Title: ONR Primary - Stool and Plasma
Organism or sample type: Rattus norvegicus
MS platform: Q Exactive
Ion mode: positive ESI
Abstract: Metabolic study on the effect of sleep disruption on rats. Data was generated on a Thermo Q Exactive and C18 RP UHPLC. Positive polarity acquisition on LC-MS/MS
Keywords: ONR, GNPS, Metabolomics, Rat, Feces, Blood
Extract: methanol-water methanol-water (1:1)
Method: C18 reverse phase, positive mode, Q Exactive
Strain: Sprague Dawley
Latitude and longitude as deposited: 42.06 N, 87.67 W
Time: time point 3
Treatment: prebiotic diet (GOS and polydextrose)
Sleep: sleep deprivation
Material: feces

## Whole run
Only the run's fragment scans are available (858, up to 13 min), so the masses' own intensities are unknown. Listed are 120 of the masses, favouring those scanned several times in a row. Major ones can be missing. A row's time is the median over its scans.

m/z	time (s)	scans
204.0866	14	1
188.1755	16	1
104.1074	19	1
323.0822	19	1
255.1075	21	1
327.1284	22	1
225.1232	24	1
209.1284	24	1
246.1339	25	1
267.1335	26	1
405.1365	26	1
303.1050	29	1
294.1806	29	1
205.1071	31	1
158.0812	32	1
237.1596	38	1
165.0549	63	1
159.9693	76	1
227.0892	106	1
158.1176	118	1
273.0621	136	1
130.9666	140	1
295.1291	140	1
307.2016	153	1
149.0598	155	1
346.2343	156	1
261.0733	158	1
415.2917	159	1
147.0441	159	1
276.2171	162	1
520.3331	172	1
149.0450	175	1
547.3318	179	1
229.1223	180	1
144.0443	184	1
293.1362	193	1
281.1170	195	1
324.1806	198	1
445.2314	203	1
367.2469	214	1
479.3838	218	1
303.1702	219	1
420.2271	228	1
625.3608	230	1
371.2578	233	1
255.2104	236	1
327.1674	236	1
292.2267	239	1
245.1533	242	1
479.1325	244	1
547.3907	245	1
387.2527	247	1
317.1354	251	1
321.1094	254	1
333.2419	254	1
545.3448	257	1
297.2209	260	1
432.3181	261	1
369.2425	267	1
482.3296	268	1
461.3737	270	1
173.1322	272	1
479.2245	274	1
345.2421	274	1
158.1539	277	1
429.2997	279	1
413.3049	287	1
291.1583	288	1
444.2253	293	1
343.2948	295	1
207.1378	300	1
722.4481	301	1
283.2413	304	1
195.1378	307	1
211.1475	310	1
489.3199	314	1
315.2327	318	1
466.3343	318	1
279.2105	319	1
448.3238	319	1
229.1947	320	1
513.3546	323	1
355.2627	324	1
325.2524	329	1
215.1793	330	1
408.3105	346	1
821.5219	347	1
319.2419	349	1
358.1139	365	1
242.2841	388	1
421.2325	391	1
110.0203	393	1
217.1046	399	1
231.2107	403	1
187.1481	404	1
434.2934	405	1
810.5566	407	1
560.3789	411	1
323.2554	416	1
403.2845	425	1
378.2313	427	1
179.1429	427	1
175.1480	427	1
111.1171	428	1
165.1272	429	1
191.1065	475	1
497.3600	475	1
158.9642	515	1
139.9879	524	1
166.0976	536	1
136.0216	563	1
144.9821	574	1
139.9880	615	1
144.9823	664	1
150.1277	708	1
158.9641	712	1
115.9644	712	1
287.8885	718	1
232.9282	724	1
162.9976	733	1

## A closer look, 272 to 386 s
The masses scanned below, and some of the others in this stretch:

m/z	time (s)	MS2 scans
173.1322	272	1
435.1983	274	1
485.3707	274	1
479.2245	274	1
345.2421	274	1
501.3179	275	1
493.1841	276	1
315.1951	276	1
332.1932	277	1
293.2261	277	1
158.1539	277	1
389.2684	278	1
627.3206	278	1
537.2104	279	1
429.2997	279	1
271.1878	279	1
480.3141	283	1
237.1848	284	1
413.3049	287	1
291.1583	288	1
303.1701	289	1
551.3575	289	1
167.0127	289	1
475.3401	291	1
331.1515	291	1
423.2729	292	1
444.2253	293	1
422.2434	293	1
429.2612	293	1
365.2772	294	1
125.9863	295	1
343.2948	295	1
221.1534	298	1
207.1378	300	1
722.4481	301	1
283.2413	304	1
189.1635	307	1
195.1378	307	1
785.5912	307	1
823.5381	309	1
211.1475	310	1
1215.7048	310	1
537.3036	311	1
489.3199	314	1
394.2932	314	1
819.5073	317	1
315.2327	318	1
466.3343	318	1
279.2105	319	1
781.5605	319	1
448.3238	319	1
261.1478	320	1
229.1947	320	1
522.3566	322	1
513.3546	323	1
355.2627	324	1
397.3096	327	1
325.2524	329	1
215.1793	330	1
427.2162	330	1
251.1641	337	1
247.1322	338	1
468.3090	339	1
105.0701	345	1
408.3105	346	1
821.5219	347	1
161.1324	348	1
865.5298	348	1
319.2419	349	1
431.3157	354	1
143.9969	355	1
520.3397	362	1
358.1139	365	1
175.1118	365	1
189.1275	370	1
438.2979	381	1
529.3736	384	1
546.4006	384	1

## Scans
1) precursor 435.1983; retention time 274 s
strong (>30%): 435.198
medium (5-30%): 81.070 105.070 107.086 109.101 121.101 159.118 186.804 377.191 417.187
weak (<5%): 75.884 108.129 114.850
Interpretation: Tentative composition C21H32NaO8+. Confidence 0.76.
Assigned peaks:
- 81.070: C6H9+
- 105.070: C8H9+
- 107.086: C8H11+
- 109.101: C8H13+
- 121.101: C9H13+
- 159.118: C12H15+
- 435.198: C21H32NaO8+ precursor

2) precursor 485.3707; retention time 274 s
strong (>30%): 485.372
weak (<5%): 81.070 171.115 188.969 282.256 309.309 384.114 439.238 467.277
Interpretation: Composition C28H50N2NaO3+; not identified further. This ion alone may not settle the call.

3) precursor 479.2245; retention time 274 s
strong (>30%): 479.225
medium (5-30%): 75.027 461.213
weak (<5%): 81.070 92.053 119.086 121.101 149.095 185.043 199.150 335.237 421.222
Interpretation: Tentative composition C23H36NaO9+.

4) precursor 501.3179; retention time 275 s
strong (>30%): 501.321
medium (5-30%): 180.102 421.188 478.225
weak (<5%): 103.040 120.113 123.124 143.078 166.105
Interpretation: Tentative composition C28H46NaO6+. This scan alone may not settle the call.

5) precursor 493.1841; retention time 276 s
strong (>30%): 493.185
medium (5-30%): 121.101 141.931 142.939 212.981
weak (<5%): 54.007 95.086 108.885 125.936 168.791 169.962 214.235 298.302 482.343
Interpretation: Fragments with one fitting formula: 121.101 C9H13+, 95.086 C7H11+.

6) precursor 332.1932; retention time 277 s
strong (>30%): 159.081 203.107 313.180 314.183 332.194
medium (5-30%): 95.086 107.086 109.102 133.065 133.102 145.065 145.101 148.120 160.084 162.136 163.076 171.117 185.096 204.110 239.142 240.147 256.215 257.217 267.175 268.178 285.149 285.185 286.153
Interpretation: [M+H]+ of C20H26O4; a weak lead is 15-Hydroxy-7-oxodehydroabietic acid, CC(C)(O)c1ccc2c(c1)C(=O)CC1C(C)(C(=O)O)CCCC21C or something close to it. The selected precursor is its M+1 isotope peak. Confidence 0.62.

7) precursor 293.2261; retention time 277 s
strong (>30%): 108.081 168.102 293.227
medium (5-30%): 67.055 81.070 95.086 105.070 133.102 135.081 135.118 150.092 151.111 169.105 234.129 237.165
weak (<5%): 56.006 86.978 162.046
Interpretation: Tentative composition C22H29+. This ion alone may not settle the call. Some main peaks are unassigned, so the spectrum may be mixed.

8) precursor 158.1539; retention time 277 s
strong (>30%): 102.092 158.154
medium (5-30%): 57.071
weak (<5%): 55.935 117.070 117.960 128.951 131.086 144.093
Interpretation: C9H20NO+; most likely C9H19NO as [M+H]+. No structure assigned. This scan alone may not settle the call. Confidence 0.79.
Assigned peaks:
- 57.071: C4H9+
- 102.092: C5H12NO+
- 158.154: C9H20NO+ precursor

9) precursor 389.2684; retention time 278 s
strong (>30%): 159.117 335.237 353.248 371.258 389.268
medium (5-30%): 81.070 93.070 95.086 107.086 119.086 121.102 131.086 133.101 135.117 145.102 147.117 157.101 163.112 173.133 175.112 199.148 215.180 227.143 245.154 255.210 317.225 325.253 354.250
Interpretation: C24H37O4+; most likely C24H40O6 as [M+H-2H2O]+. No structure assigned. Confidence 0.82. Class: Steroids and steroid derivatives.
Structure candidates, most likely first:
- 3beta,7alpha,12alpha-Trihydroxychol-5-en-24-oic Acid, CC(CCC(=O)O)C1CCC2C3C(O)C=C4CC(O)CCC4(C)C3CC(O)C12C as [M+H-H2O]+: 0.11
- CC(CCC(=O)O)C1CCC2C3C(O)C(O)C4CC(O)CCC4(C)C3CC(O)C12C as [M+H-2H2O]+: 0.05
- CC(CCC(=O)O)C1CCC2C3C(=O)C(O)C4CC(O)CCC4(C)C3CCC12C as [M+H-H2O]+: 0.04
- other: 0.80
Assigned peaks:
- 81.070: C6H9+
- 93.070: C7H9+
- 95.086: C7H11+
- 107.086: C8H11+
- 119.086: C9H11+
- 121.102: C9H13+
- 131.086: C10H11+
- 133.101: C10H13+
- 135.117: C10H15+
- 145.102: C11H13+
- 147.117: C11H15+
- 157.101: C12H13+
- 159.117: C12H15+
- 163.112: C11H15O+
- 173.133: C13H17+
- 175.112: C12H15O+
- 199.148: C15H19+
- 215.180: C16H23+
- 227.143: C16H19O+
- 245.154: C16H21O2+
- 255.210: C19H27+
- 325.253: C23H33O+
- 335.237: C24H31O+
- 353.248: C24H33O2+
- 371.258: C24H35O3+
- 389.268: C24H37O4+ precursor

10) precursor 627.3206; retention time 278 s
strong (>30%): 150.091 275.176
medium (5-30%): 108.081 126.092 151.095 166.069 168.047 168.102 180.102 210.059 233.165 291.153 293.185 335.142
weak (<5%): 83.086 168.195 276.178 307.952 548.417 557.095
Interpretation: C33H47N4O6S+; most likely C33H46N4O6S as [M+H]+. No structure assigned. Confidence 0.81.
Assigned peaks:
- 83.086: C6H11+
- 108.081: C7H10N+
- 126.092: C7H12NO+
- 150.091: C9H12NO+
- 166.069: C9H12NS+
- 168.047: C8H10NOS+
- 168.102: C9H14NO2+
- 180.102: C10H14NO2+
- 210.059: C10H12NO2S+
- 233.165: C14H21N2O+
- 275.176: C16H23N2O2+
- 291.153: C16H23N2OS+
- 293.185: C16H25N2O3+
- 335.142: C23H17N3+•

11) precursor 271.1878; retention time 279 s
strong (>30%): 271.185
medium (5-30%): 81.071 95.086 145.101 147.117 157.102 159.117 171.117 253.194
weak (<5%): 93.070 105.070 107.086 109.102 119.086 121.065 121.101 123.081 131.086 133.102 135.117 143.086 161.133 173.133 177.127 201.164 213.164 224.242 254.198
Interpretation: Unknown.

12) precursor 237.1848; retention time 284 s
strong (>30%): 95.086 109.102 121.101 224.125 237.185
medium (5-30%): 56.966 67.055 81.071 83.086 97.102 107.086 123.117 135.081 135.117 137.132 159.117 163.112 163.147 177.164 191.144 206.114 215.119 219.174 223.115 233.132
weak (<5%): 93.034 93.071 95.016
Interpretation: C15H25O2+; most likely C15H24O2 as [M+H]+. No structure assigned. Confidence 0.73.
Structure candidates for C15H24O2 [M+H]+, most likely first:
- farnesoic acid, CC(C)=CCCC(C)=CCCC(C)=CC(=O)O: 0.10
- CC1=C(CC2CC(=O)OC2C)C(C)(C)CCC1: 0.03
- 3,5,6,10-tetramethylundeca-2,4,9-trienoic acid, CC(C)=CCCC(C)C(C)=CC(C)=CC(=O)O: 0.03
- other: 0.84
Assigned peaks:
- 67.055: C5H7+
- 81.071: C6H9+
- 83.086: C6H11+
- 93.034: C6H5O+
- 93.071: C7H9+
- 95.086: C7H11+
- 97.102: C7H13+
- 107.086: C8H11+
- 109.102: C8H13+
- 121.101: C9H13+
- 123.117: C9H15+
- 135.081: C9H11O+
- 135.117: C10H15+
- 137.132: C10H17+
- 159.117: C12H15+
- 163.112: C11H15O+
- 177.164: C13H21+
- 191.144: C13H19O+
- 219.174: C15H23O+
- 237.185: C15H25O2+ precursor

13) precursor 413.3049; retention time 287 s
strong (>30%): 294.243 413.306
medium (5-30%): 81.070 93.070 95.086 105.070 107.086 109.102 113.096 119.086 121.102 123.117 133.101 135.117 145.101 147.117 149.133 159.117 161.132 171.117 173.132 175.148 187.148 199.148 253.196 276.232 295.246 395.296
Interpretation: Composition C27H41O3+; not identified further. Confidence 1.00. Class: Steroids and steroid derivatives.
Structure candidates, most likely first:
- Calcipotriol, C=C1C(=CC=C2CCCC3(C)C2CCC3C(C)C=CC(O)C2CC2)CC(O)CC1O as [M+H]+: 0.06
- CC(CCC(O)C(C)C(=O)O)C1CCC2C3C(O)C=C4CC(O)CCC4(C)C3CCC12C as [M+H-2H2O]+: 0.05
- CC(CCCC(C)(O)C(=O)O)C1CCC2C3C(O)C=C4CC(O)CCC4(C)C3CCC12C as [M+H-2H2O]+: 0.04
- CC(CCC(O)(O)C(C)C(=O)O)C1CCC2C3CC=C4CC(O)CCC4(C)C3CCC12C as [M+H-2H2O]+: 0.03
- other: 0.82
Assigned peaks:
- 81.070: C6H9+
- 93.070: C7H9+
- 95.086: C7H11+
- 105.070: C8H9+
- 107.086: C8H11+
- 109.102: C8H13+
- 113.096: C7H13O+
- 119.086: C9H11+
- 121.102: C9H13+
- 123.117: C9H15+
- 133.101: C10H13+
- 135.117: C10H15+
- 145.101: C11H13+
- 147.117: C11H15+
- 149.133: C11H17+
- 159.117: C12H15+
- 161.132: C12H17+
- 171.117: C13H15+
- 173.132: C13H17+
- 175.148: C13H19+
- 187.148: C14H19+
- 199.148: C15H19+
- 253.196: C19H25+
- 395.296: C27H39O2+
- 413.306: C27H41O3+ precursor

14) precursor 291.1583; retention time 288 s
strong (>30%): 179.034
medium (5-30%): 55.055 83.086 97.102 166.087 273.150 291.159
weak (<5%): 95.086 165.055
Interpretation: Tentative composition C17H23O4+. Confidence 0.76.
Assigned peaks:
- 55.055: C4H7+
- 83.086: C6H11+
- 95.086: C7H11+
- 97.102: C7H13+
- 165.055: C9H9O3+
- 179.034: C9H7O4+
- 291.159: C17H23O4+ precursor

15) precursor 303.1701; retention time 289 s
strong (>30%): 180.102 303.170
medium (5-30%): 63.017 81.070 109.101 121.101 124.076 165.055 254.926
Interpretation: C17H23N2O3+; most likely C17H22N2O3 as [M+H]+. No structure assigned. This scan alone may not settle the call. Confidence 0.85.
Assigned peaks:
- 81.070: C6H9+
- 109.101: C8H13+
- 121.101: C9H13+
- 124.076: C7H10NO+
- 165.055: C9H9O3+
- 180.102: C10H14NO2+
- 303.170: C17H23N2O3+ precursor

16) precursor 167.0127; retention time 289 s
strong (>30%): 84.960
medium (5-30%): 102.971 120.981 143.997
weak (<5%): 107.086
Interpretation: Likely inorganic or metal-containing ion. Confidence 0.80.

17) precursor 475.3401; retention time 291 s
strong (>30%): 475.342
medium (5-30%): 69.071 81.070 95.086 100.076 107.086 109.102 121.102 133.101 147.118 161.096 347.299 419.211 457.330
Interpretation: Composition C29H47O5+; not identified further. This scan alone may not settle the call. Confidence 0.93.
Assigned peaks:
- 69.071: C5H9+
- 81.070: C6H9+
- 95.086: C7H11+
- 107.086: C8H11+
- 109.102: C8H13+
- 121.102: C9H13+
- 133.101: C10H13+
- 147.118: C11H15+
- 161.096: C11H13O+
- 475.342: C29H47O5+ precursor

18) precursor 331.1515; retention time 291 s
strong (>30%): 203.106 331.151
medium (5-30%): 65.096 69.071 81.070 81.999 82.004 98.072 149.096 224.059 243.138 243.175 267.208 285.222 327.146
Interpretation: Tentative composition C17H24NaO5+. This ion alone may not settle the call. Confidence 0.80.
Assigned peaks:
- 69.071: C5H9+
- 81.070: C6H9+
- 82.004: C4H2O2+•
- 149.096: C10H13O+
- 203.106: C13H15O2+
- 243.138: C16H19O2+
- 331.151: C17H24NaO5+ precursor

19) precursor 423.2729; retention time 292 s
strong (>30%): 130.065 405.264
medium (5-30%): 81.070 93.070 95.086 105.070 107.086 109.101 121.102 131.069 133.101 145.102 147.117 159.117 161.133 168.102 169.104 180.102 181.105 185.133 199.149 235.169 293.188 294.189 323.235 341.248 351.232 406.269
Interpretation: Composition C24H39O6+; not identified further. This scan alone may not settle the call.

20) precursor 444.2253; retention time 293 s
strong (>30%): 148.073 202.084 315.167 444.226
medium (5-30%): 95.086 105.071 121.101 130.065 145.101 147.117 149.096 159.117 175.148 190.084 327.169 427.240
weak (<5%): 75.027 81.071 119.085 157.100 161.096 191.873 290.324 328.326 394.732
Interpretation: Tentative composition C25H31N3NaO3+. This scan alone may not settle the call. Confidence 0.86.
Assigned peaks:
- 81.071: C6H9+
- 95.086: C7H11+
- 105.071: C8H9+
- 119.085: C9H11+
- 121.101: C9H13+
- 130.065: C9H8N+
- 145.101: C11H13+
- 147.117: C11H15+
- 148.073: C7H11NNaO+
- 149.096: C10H13O+
- 159.117: C12H15+
- 161.096: C11H13O+
- 175.148: C13H19+
- 190.084: C9H13NNaO2+
- 202.084: C10H13NNaO2+
- 327.169: C17H24N2NaO3+
- 444.226: C25H31N3NaO3+ precursor

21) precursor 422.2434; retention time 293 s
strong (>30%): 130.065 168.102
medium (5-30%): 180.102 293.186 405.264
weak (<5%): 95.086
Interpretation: C25H32N3O3+; most likely C25H31N3O3 as [M+H]+. No structure assigned. Confidence 0.88.
Assigned peaks:
- 95.086: C7H11+
- 130.065: C9H8N+
- 168.102: C9H14NO2+
- 180.102: C10H14NO2+
- 293.186: C16H25N2O3+

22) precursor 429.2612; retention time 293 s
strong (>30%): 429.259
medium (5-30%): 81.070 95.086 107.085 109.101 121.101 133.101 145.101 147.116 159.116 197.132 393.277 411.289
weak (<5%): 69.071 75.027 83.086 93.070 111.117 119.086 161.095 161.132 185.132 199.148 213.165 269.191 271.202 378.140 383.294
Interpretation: Fragments with one fitting formula: 145.101 C11H13+, 121.101 C9H13+, 119.086 C9H11+, 111.117 C8H15+, 109.101 C8H13+, 107.085 C8H11+, 95.086 C7H11+, 93.070 C7H9+, 83.086 C6H11+, 81.070 C6H9+.

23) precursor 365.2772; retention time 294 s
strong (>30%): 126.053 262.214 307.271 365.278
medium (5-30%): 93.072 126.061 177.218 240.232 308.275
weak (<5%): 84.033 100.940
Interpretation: Composition C19H38N2NaO3+; not identified further. Confidence 0.98. Class: Carboxylic acids and derivatives.
Assigned peaks:
- 126.053: C4H9NNaO2+
- 240.232: C15H30NO+
- 262.214: C15H29NNaO+
- 365.278: C19H38N2NaO3+ precursor

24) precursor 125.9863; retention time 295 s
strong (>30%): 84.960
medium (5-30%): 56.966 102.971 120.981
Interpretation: Probably not a sample metabolite as such: calcium adduct ion, CaC3H4NO2+. Confidence 0.65.

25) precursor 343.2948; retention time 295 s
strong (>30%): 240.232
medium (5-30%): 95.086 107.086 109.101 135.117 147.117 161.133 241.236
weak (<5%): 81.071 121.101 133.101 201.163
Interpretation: Composition C19H39N2O3+; not identified further. Confidence 1.00. Class: Carboxylic acids and derivatives.
Assigned peaks:
- 81.071: C6H9+
- 95.086: C7H11+
- 107.086: C8H11+
- 109.101: C8H13+
- 121.101: C9H13+
- 133.101: C10H13+
- 135.117: C10H15+
- 147.117: C11H15+
- 161.133: C12H17+
- 240.232: C15H30NO+

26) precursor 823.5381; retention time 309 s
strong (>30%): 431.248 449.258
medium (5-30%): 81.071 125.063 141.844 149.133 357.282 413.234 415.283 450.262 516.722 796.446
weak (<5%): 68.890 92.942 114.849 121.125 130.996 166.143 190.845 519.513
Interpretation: Fragments with one fitting formula: 149.133 C11H17+, 81.071 C6H9+.

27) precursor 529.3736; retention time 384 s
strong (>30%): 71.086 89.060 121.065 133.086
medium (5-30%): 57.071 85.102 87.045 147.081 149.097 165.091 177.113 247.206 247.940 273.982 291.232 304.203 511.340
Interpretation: [M+H]+ of C29H52O8; a weak lead is CCCCCCCCCc1ccc(OCCOCCOCCOCCOCCOCCOCCO)cc1 or something close to it. Confidence 0.53. Class: Phenol ethers.
Structure candidates for C29H52O8 [M+H]+, most likely first:
- CCCCCCCCCc1ccc(OCCOCCOCCOCCOCCOCCOCCO)cc1: 0.34
- CCCCCCC(C)(C)c1ccc(OCCOCCOCCOCCOCCOCCOCCO)cc1: 0.05
- CCCCCCCCCc1ccccc1OCCOCCOCCOCCOCCOCCOCCO: 0.03
- other: 0.58
Assigned peaks:
- 57.071: C4H9+
- 71.086: C5H11+
- 85.102: C6H13+
- 87.045: C4H7O2+
- 121.065: C8H9O+
- 147.081: C10H11O+
- 149.097: C10H13O+
- 165.091: C10H13O2+
- 247.206: C17H27O+
- 291.232: C19H31O2+

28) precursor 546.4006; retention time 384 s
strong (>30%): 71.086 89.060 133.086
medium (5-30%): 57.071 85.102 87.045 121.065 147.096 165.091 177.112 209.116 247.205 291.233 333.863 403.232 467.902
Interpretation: Appears at about the same time as scan 27, and together they fit one molecule, C29H52O8, as [M+H]+ there and [M+NH4]+ here. [M+NH4]+ of C29H52O8; a weak lead is CCCCCCCCCc1ccc(OCCOCCOCCOCCOCCOCCOCCO)cc1 or something close to it. Confidence 0.53. Class: Phenol ethers.
Structure candidates for C29H52O8 [M+NH4]+, most likely first:
- CCCCCCCCCc1ccc(OCCOCCOCCOCCOCCOCCOCCO)cc1: 0.31
- CCCCCCC(C)(C)c1ccc(OCCOCCOCCOCCOCCOCCOCCO)cc1: 0.06
- CCC(C)CCC(CC)c1ccc(OCCOCCOCCOCCOCCOCCOCCO)cc1: 0.05
- CC(C)CCCCCCc1ccc(OCCOCCOCCOCCOCCOCCOCCO)cc1: 0.03
- other: 0.55
Assigned peaks:
- 57.071: C4H9+
- 71.086: C5H11+
- 85.102: C6H13+
- 87.045: C4H7O2+
- 121.065: C8H9O+
- 165.091: C10H13O2+
- 247.205: C17H27O+
- 291.233: C19H31O2+
- 403.232: C20H35O8+

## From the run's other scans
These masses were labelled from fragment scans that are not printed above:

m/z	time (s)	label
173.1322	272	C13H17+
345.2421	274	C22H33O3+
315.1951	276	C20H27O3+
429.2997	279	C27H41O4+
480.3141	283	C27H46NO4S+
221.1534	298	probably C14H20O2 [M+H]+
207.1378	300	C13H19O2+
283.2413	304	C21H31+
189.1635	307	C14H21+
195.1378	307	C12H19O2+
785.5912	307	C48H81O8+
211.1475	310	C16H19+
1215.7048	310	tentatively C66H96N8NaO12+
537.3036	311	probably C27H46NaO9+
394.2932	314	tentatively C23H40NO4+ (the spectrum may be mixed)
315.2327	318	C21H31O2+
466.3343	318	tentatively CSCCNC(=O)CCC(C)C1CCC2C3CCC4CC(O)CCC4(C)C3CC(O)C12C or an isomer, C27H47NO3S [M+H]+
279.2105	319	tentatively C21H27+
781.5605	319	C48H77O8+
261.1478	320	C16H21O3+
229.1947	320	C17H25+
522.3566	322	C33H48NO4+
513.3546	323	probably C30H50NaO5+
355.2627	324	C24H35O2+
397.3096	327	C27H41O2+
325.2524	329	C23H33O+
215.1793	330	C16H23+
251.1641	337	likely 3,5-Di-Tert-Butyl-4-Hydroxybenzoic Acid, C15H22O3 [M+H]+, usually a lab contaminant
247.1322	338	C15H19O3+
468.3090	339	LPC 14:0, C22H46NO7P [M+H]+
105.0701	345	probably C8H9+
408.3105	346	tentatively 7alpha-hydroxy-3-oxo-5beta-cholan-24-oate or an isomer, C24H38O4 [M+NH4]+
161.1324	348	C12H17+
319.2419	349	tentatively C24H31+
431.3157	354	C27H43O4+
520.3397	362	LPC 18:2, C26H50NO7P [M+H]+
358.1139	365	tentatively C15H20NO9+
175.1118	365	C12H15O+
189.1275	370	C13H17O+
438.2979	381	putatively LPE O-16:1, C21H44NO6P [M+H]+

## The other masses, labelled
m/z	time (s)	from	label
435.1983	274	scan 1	tentatively C21H32NaO8+
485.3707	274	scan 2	probably C28H50N2NaO3+
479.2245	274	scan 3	tentatively C23H36NaO9+
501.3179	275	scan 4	tentatively C28H46NaO6+
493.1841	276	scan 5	unlabelled
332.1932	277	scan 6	perhaps an isotope peak of C20H27O4+
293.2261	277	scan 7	tentatively C22H29+ (the spectrum may be mixed)
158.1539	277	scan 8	probably C9H19NO [M+H]+
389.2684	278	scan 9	probably C24H40O6 [M+H-2H2O]+
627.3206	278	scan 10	probably C33H46N4O6S [M+H]+
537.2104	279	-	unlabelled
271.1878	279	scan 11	unlabelled
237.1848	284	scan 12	probably C15H24O2 [M+H]+
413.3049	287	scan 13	C27H41O3+
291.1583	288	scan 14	tentatively C17H23O4+
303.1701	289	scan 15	probably C17H22N2O3 [M+H]+
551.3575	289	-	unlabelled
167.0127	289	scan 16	probably an inorganic or metal-containing ion
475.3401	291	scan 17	probably C29H47O5+
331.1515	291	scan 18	tentatively C17H24NaO5+
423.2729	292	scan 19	probably C24H39O6+
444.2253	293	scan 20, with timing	probably [M+Na]+ of the molecule that gives 422.2434 (C25H31N3O3)
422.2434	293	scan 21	probably C25H31N3O3 [M+H]+
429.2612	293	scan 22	unlabelled
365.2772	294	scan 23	C19H38N2NaO3+
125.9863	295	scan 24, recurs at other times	probably a calcium adduct ion (perhaps background, or a peak's tail)
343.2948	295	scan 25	C19H39N2O3+
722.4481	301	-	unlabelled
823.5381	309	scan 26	unlabelled
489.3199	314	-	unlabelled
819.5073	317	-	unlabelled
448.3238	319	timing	probably [M+H-H2O]+ of the molecule that gives 466.3343 (C27H47NO3S)
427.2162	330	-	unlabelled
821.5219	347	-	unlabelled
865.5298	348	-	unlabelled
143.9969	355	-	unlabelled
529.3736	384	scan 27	tentatively CCCCCCCCCc1ccc(OCCOCCOCCOCCOCCOCCOCCO)cc1 or an isomer, C29H52O8 [M+H]+, usually a lab contaminant
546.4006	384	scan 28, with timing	probably [M+NH4]+ of the molecule that gives 529.3736 (tentatively CCCCCCCCCc1ccc(OCCOCCOCCOCCOCCOCCOCCO)cc1 or an isomer), usually a lab contaminant

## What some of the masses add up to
- At 293 s, 2 masses probably come from one molecule, C25H31N3O3: 422.2434 [M+H]+ and 444.2253 [M+Na]+.
- At 318 s, 2 masses probably come from one molecule, tentatively CSCCNC(=O)CCC(C)C1CCC2C3CCC4CC(O)CCC4(C)C3CC(O)C12C or an isomer (C27H47NO3S): 466.3343 [M+H]+ and 448.3238 [M+H-H2O]+.
- At 384 s, 2 masses probably come from one molecule, tentatively CCCCCCCCCc1ccc(OCCOCCOCCOCCOCCOCCOCCO)cc1 or an isomer (C29H52O8), usually a lab contaminant: 529.3736 [M+H]+ and 546.4006 [M+NH4]+.